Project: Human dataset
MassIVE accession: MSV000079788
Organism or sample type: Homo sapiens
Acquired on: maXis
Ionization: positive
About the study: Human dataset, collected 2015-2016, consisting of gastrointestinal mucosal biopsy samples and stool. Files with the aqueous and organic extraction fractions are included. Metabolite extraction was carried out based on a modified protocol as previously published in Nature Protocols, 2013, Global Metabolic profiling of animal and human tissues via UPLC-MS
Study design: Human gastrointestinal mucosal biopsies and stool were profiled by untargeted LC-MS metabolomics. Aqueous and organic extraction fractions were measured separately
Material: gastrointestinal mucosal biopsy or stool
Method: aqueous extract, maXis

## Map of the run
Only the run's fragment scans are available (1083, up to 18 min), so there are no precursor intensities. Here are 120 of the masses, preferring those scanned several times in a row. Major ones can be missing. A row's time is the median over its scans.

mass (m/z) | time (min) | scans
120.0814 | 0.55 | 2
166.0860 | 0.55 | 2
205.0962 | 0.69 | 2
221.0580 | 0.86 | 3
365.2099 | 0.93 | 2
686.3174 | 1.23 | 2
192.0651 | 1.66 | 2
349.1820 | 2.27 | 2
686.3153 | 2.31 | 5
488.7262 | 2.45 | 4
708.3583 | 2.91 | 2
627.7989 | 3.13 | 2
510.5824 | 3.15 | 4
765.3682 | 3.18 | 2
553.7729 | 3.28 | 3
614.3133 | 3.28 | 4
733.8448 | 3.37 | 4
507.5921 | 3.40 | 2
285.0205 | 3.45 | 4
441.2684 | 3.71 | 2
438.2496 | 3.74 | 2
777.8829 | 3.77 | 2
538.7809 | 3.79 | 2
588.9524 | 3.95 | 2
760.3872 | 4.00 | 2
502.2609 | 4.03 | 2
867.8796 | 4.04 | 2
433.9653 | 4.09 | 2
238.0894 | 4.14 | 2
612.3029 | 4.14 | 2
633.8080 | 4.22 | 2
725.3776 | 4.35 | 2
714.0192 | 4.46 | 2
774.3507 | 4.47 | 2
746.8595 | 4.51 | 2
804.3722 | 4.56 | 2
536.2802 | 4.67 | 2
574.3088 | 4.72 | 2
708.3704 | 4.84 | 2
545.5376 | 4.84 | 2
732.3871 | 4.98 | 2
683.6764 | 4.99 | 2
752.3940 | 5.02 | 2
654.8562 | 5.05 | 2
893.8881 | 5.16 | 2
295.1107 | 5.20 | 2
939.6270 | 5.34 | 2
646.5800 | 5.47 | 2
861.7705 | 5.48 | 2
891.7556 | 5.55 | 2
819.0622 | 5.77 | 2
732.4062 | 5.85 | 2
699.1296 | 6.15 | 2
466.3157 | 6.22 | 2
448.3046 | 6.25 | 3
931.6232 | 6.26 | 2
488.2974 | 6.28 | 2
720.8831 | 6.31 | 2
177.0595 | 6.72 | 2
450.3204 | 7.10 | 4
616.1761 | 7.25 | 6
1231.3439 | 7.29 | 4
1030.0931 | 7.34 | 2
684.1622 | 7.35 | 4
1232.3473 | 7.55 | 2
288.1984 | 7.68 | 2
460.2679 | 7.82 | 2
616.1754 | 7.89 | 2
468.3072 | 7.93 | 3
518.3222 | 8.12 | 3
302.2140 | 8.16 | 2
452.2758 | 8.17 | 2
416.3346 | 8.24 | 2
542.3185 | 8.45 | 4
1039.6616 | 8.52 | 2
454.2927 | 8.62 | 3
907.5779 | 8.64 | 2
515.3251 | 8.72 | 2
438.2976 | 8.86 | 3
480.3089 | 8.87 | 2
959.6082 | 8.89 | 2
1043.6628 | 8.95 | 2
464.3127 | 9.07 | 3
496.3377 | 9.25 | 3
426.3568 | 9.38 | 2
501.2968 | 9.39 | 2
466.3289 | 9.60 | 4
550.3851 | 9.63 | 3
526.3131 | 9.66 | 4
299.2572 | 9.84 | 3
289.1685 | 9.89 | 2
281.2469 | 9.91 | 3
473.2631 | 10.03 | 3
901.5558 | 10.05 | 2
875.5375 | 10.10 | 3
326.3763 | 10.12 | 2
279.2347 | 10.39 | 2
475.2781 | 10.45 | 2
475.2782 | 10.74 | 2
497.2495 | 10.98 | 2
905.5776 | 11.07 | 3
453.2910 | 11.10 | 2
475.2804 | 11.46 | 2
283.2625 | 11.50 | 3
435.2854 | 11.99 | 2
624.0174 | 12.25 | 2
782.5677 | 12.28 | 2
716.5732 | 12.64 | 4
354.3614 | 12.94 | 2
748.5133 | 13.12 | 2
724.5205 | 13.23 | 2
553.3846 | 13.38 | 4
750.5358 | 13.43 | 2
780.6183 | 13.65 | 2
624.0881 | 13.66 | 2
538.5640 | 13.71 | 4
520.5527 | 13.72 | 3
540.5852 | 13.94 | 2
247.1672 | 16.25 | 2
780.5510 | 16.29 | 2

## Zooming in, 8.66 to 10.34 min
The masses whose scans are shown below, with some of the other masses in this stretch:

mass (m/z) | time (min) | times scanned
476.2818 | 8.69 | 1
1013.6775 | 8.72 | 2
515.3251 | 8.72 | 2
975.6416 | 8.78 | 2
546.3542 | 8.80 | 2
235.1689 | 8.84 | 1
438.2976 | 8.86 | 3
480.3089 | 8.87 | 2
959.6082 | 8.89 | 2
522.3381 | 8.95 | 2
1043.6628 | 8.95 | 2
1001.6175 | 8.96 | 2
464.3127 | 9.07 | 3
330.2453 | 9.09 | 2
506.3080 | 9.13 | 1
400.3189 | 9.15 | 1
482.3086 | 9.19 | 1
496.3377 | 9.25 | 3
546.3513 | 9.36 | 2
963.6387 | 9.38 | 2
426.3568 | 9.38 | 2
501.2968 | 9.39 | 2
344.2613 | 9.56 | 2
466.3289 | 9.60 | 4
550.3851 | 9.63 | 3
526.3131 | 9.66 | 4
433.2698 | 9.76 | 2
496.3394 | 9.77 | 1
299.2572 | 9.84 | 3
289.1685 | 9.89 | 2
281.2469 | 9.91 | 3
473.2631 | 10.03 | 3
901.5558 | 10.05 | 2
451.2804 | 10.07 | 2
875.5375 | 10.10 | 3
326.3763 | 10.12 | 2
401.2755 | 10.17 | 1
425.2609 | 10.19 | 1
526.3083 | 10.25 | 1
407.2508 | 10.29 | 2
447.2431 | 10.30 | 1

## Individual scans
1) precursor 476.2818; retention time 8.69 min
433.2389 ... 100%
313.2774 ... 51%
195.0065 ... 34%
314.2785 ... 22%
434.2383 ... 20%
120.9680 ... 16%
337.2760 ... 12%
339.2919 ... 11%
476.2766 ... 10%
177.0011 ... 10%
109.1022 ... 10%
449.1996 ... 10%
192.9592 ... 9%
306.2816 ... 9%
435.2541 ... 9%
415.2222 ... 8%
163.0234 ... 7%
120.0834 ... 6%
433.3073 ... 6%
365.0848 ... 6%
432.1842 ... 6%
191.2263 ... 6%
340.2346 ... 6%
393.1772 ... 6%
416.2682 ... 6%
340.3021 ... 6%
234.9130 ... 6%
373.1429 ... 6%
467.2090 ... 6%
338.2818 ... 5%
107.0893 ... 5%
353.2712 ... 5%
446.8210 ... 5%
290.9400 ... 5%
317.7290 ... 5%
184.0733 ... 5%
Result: Losses from the precursor: C3H6 to 434.2383. By mass alone: 109.1022 C8H13+.

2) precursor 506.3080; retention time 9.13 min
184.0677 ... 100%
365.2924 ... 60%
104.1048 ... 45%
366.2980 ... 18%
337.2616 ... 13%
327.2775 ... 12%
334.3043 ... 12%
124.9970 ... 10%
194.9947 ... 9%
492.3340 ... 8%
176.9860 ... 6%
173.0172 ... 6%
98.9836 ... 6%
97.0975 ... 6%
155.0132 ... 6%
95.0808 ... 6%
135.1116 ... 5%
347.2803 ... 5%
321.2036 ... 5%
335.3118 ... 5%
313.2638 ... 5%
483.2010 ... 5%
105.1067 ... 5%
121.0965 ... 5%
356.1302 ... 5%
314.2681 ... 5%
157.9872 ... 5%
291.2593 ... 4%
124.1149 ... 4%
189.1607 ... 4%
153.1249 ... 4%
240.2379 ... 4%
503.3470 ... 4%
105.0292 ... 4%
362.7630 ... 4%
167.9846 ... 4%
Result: Losses from the precursor: C2H8NO4P to 365.2924. By mass alone: 135.1116 C5H15N2O2+.

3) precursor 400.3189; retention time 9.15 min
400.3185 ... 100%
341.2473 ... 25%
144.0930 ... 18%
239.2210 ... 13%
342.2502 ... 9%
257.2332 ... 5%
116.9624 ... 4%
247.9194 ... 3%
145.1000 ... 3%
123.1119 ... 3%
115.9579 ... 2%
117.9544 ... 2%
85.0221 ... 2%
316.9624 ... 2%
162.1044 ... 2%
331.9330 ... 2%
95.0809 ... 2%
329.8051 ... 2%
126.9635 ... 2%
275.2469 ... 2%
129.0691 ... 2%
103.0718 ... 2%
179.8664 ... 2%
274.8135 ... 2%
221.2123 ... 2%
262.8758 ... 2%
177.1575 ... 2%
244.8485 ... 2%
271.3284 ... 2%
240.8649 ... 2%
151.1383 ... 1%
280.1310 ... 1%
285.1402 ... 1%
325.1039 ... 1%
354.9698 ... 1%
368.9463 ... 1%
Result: Tentative composition C26H42NO2+.
Fragment ions: 400.3185 C26H42NO2+ (precursor) | 341.2473 C23H33O2+ loss of C3H9N | 145.1000 C11H13+ | 129.0691 C10H9+

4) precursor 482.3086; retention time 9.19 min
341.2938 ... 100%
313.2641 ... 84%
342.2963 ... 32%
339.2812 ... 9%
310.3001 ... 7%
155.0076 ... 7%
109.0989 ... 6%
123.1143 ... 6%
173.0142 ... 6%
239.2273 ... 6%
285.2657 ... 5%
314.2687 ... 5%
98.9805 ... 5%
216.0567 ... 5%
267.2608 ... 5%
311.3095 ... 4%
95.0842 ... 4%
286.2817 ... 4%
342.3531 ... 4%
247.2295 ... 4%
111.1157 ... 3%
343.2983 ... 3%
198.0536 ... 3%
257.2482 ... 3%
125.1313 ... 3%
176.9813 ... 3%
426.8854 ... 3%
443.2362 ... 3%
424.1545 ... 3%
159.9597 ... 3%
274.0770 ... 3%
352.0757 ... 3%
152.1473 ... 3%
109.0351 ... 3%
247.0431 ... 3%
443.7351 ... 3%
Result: Tentative composition C23H47NO7P+. The selected precursor is its M+2 isotope peak.

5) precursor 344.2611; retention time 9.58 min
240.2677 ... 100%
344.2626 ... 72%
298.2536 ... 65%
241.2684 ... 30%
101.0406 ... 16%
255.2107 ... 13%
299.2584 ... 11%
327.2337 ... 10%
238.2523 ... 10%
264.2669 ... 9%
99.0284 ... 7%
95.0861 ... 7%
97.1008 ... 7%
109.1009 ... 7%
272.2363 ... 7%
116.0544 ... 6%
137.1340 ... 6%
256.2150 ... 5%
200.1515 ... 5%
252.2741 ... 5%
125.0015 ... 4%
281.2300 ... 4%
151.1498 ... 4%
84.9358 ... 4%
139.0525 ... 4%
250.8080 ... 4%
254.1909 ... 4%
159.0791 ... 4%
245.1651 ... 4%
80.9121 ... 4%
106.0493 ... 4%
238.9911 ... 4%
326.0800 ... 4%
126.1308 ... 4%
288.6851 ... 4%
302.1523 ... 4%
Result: C19H38NO2S+; most likely C19H37NO2S as [M+H]+. No structure assigned.
Structure candidates for C19H37NO2S [M+H]+, most likely first: CCCCCCCCCCCCCCCC1NC(C(=O)O)CS1 (in silico) (0.21) | something else (0.79)
Fragment ions: 344.2626 C19H38NO2S+ (precursor) | 327.2337 C19H35O2S+ loss of NH3 | 298.2536 C18H36NS+ loss of CH2O2 | 281.2300 C18H33S+ loss of CH5NO2 | 272.2363 C19H30N+ | 264.2669 C18H34N+ loss of CH4O2S | 254.1909 C15H28NS+ loss of C4H10O2 | 240.2677 C16H34N+ | 238.2523 C16H32N+ | 137.1340 C10H17+ | 116.0544 C5H10NS+ | 109.1009 C8H13+ | 101.0406 C5H9S+ | 97.1008 C7H13+ | 95.0861 C7H11+

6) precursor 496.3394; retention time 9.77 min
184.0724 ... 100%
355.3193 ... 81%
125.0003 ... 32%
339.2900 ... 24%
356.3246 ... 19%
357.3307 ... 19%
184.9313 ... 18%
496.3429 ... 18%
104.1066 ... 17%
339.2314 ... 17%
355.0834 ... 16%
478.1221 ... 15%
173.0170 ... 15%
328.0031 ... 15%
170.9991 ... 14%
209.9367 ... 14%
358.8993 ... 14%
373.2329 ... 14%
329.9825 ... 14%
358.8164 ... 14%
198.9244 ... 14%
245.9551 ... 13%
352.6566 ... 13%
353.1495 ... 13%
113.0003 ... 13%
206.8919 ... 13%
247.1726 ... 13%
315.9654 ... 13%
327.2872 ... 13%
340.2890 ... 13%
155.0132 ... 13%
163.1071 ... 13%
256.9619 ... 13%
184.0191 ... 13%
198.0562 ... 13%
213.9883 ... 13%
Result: Tentative composition C24H51NO7P+.

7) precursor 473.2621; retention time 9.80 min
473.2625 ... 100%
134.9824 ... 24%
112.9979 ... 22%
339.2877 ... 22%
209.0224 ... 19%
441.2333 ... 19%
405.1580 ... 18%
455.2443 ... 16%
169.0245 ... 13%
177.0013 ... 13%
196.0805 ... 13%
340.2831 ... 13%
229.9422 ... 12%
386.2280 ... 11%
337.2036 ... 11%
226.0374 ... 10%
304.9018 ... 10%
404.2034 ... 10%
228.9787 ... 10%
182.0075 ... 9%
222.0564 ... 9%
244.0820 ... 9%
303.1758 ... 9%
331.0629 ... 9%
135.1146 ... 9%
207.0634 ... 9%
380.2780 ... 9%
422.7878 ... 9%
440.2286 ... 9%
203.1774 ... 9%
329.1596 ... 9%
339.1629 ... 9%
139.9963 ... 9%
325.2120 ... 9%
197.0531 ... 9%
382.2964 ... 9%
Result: The ion is C22H43NaO7P+. A better scan would help confirm this.

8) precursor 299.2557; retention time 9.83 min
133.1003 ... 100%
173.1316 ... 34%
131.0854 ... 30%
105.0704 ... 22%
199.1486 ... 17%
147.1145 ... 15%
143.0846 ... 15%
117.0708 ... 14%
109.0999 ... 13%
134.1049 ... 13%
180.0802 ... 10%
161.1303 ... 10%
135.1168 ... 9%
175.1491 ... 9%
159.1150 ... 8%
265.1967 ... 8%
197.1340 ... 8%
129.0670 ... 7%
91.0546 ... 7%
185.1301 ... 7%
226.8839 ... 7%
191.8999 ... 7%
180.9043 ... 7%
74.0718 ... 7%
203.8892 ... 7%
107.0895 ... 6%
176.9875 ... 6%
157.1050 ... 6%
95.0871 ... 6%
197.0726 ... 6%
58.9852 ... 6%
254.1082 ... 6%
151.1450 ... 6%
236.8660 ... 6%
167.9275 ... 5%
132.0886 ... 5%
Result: Tentative composition C18H35O3+. A better scan would help confirm this.
Fragment ions: 159.1150 C12H15+ | 135.1168 C10H15+ | 133.1003 C10H13+ | 131.0854 C10H11+ | 117.0708 C9H9+ | 109.0999 C8H13+ | 105.0704 C8H9+ | 91.0546 C7H7+

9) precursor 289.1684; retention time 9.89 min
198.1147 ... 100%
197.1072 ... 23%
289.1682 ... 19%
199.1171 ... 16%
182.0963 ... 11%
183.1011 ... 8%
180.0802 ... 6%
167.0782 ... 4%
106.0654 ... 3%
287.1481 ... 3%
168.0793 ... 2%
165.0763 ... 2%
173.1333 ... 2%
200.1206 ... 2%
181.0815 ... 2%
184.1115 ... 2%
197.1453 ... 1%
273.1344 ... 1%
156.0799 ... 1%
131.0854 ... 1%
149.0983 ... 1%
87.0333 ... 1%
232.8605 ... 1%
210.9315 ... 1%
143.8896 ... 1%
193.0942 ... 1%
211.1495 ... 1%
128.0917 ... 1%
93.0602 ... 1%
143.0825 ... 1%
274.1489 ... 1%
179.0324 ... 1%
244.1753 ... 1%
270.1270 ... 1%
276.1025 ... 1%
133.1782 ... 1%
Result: Tentatively DTPD, Cc1ccccc1Nc1ccc(Nc2ccccc2C)cc1 (C20H20N2, [M+H]+). Likely class: Benzene and substituted derivatives.
Structure candidates for C20H20N2 [M+H]+, most likely first: DTPD, Cc1ccccc1Nc1ccc(Nc2ccccc2C)cc1 (0.67) | 1-N,4-N-bis(4-methylphenyl)benzene-1,4-diamine, Cc1ccc(Nc2ccc(Nc3ccc(C)cc3)cc2)cc1 (0.08) | 1-N,4-N-bis(3-methylphenyl)benzene-1,4-diamine, Cc1cccc(Nc2ccc(Nc3cccc(C)c3)cc2)c1 (0.03) | something else (0.22)
Fragment ions: 289.1682 C20H21N2+ (precursor) | 197.1072 C13H13N2+ loss of C7H8 | 182.0963 C13H12N+ | 180.0802 C13H10N+

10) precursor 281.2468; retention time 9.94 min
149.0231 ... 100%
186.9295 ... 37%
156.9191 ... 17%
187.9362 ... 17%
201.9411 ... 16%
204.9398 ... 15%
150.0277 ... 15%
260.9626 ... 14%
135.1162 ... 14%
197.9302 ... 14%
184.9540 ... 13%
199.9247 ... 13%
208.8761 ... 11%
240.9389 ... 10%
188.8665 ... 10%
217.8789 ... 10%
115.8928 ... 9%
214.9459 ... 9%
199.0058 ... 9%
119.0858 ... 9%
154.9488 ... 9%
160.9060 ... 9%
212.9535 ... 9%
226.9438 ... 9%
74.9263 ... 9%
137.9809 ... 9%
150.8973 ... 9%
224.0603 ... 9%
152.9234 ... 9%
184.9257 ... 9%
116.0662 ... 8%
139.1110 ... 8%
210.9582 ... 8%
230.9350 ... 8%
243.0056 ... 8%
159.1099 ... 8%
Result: Tentative composition C18H33O2+. A better scan would help confirm this. Some main peaks are unassigned, so the spectrum may be mixed.

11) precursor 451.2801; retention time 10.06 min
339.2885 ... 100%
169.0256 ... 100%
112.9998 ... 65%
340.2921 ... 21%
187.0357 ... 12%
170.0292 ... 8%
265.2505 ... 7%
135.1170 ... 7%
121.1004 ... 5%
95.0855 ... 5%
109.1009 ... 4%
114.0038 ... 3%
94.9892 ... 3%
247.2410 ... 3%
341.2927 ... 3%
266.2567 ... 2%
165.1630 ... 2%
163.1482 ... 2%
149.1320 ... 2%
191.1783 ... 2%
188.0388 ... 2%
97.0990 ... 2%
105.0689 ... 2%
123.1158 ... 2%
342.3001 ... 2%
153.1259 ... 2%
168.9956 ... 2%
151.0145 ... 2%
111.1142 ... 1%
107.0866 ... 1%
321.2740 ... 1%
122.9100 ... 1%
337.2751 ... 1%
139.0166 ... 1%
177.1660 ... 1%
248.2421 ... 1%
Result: Tentatively CCCCCCCCC=CCCCCCCCC(=O)OCC(O)COP(=O)(O)OC or a related isomer (C22H43O7P, [M+H]+).
Fragment ions: 339.2885 C21H39O3+ | 265.2505 C18H33O+ | 187.0357 C4H12O6P+ | 169.0256 C4H10O5P+ | 135.1170 C10H15+ | 121.1004 C9H13+ | 112.9998 CH6O4P+ | 95.0855 C7H11+

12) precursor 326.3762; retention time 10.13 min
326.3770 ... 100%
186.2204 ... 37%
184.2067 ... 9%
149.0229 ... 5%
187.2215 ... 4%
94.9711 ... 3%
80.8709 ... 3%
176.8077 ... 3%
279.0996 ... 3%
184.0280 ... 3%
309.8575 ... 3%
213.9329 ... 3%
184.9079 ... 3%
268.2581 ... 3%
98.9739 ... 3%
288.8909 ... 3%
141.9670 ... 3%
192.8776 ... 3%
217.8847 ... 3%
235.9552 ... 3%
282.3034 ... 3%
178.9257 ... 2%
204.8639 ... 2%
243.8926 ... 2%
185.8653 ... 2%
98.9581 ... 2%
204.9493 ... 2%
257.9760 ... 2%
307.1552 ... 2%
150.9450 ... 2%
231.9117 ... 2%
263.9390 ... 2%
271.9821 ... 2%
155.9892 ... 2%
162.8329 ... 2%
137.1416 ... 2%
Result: Tentatively Didecyl-dimethylammonium, CCCCCCCCCC[N+](C)(C)CCCCCCCCCC or a related isomer (C22H48N, [M]+).
Fragment ions: 326.3770 C22H48N+ (precursor) | 186.2204 C12H28N+ | 184.2067 C12H26N+

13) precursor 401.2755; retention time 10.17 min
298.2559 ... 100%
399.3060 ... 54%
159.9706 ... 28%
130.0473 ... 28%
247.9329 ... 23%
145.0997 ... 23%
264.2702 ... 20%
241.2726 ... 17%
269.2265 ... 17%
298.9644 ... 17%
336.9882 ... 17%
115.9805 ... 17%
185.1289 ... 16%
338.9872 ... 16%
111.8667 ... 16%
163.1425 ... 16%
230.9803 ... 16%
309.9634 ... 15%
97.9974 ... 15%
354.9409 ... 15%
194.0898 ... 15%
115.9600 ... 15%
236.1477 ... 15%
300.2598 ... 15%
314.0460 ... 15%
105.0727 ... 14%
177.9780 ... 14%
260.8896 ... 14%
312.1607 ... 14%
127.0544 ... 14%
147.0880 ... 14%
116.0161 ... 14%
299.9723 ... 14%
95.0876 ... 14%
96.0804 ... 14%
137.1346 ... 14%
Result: By mass alone: 163.1425 C7H19N2O2+, 127.0544 C10H7+.

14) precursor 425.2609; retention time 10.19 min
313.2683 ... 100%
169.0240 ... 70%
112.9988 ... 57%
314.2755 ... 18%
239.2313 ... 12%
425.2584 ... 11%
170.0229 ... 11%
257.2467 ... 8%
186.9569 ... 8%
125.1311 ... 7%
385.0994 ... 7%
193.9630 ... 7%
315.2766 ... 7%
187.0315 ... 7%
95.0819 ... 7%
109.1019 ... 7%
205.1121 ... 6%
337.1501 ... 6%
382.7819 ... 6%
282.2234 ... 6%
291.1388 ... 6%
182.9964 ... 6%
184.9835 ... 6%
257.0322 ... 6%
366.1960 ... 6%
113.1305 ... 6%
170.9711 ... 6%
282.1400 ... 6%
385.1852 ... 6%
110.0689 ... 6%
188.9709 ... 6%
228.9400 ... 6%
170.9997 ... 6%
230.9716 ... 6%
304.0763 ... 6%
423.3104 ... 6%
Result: Tentative composition C20H42O7P+. A better scan would help confirm this.
Structure candidates for C20H41O7P [M+H]+, most likely first: CCCCCCCCCCCCCCCC(=O)OCC(O)COP(=O)(O)OC (0.32) | something else (0.68)
Fragment ions: 257.2467 C16H33O2+ | 184.9835 C3H6O7P+ | 169.0240 C4H10O5P+ | 125.1311 C9H17+ | 112.9988 CH6O4P+ | 109.1019 C8H13+

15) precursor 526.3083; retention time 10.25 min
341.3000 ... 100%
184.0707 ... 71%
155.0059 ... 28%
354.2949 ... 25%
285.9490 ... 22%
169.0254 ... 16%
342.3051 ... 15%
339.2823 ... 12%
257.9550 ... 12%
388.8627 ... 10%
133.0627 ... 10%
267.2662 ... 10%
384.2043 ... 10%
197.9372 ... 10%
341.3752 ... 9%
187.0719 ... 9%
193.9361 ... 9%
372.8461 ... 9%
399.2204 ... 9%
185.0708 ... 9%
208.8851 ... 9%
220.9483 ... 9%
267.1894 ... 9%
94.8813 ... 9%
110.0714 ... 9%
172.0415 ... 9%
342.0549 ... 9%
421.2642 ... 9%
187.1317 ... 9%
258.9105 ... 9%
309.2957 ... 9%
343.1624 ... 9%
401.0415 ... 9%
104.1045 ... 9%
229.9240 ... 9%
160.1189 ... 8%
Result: Tentative composition C24H49NO9P+.

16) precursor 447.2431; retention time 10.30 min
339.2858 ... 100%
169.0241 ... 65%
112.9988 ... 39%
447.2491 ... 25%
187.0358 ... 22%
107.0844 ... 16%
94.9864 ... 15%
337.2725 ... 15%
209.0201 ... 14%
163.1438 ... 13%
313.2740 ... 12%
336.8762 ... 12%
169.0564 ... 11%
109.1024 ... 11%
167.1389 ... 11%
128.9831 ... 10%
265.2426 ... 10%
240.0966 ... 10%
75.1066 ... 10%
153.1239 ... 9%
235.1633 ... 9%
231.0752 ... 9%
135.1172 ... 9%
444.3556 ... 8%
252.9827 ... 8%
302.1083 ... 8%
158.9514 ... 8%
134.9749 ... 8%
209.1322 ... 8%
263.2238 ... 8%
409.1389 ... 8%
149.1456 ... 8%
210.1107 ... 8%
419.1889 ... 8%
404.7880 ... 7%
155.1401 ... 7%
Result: By mass alone: 135.1172 C10H15+, 109.1024 C8H13+.

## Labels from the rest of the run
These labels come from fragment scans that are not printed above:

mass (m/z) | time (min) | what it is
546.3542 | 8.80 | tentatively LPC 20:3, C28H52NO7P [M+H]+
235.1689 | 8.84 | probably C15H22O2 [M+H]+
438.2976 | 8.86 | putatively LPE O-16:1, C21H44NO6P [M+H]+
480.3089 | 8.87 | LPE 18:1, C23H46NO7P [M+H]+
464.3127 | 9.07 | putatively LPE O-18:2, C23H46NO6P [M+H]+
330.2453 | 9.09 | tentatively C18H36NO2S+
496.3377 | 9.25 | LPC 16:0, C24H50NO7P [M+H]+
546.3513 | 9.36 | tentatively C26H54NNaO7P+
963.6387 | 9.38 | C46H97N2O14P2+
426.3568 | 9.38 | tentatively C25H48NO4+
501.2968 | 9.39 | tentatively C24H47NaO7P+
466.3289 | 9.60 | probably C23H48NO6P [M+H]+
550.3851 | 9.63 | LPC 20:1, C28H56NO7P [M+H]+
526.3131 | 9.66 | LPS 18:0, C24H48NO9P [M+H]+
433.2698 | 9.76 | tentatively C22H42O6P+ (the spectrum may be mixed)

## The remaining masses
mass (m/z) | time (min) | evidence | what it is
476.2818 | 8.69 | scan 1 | unlabelled
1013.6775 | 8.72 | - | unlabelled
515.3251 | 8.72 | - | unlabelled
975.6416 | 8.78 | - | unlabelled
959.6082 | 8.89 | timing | probably [2M+H]+ of the molecule that gives 480.3089 (LPE 18:1)
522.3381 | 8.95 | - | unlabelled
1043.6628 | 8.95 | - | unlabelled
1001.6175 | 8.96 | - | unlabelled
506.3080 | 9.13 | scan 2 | unlabelled
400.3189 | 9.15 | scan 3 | tentatively C26H42NO2+
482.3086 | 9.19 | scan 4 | perhaps an isotope peak of C23H47NO7P+
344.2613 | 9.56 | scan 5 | probably C19H37NO2S [M+H]+
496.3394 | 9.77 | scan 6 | tentatively C24H51NO7P+
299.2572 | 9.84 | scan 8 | tentatively C18H35O3+
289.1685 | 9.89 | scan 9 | tentatively DTPD, C20H20N2 [M+H]+, usually a lab contaminant
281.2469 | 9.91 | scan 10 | tentatively C18H33O2+ (the spectrum may be mixed)
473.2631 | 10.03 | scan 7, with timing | probably [M+Na]+ of the molecule that gives 451.2804 (tentatively CCCCCCCCC=CCCCCCCCC(=O)OCC(O)COP(=O)(O)OC or an isomer)
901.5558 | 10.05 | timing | probably [2M+H]+ of the molecule that gives 451.2804 (tentatively CCCCCCCCC=CCCCCCCCC(=O)OCC(O)COP(=O)(O)OC or an isomer)
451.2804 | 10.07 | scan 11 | tentatively CCCCCCCCC=CCCCCCCCC(=O)OCC(O)COP(=O)(O)OC or an isomer, C22H43O7P [M+H]+
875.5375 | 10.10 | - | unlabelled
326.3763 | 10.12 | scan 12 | tentatively Didecyl-dimethylammonium or an isomer, C22H48N [M]+, usually a lab contaminant
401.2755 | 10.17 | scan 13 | unlabelled
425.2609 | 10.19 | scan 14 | tentatively C20H42O7P+
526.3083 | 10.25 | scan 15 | tentatively C24H49NO9P+
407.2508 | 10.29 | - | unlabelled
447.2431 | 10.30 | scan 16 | unlabelled

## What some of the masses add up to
- At 8.87 min, 2 masses probably come from one molecule, LPE 18:1 (C23H46NO7P): 480.3089 [M+H]+ and 959.6082 [2M+H]+.
- At 10.07 min, 3 masses probably come from one molecule, tentatively CCCCCCCCC=CCCCCCCCC(=O)OCC(O)COP(=O)(O)OC or an isomer (C22H43O7P): 451.2804 [M+H]+, 473.2631 [M+Na]+ and 901.5558 [2M+H]+.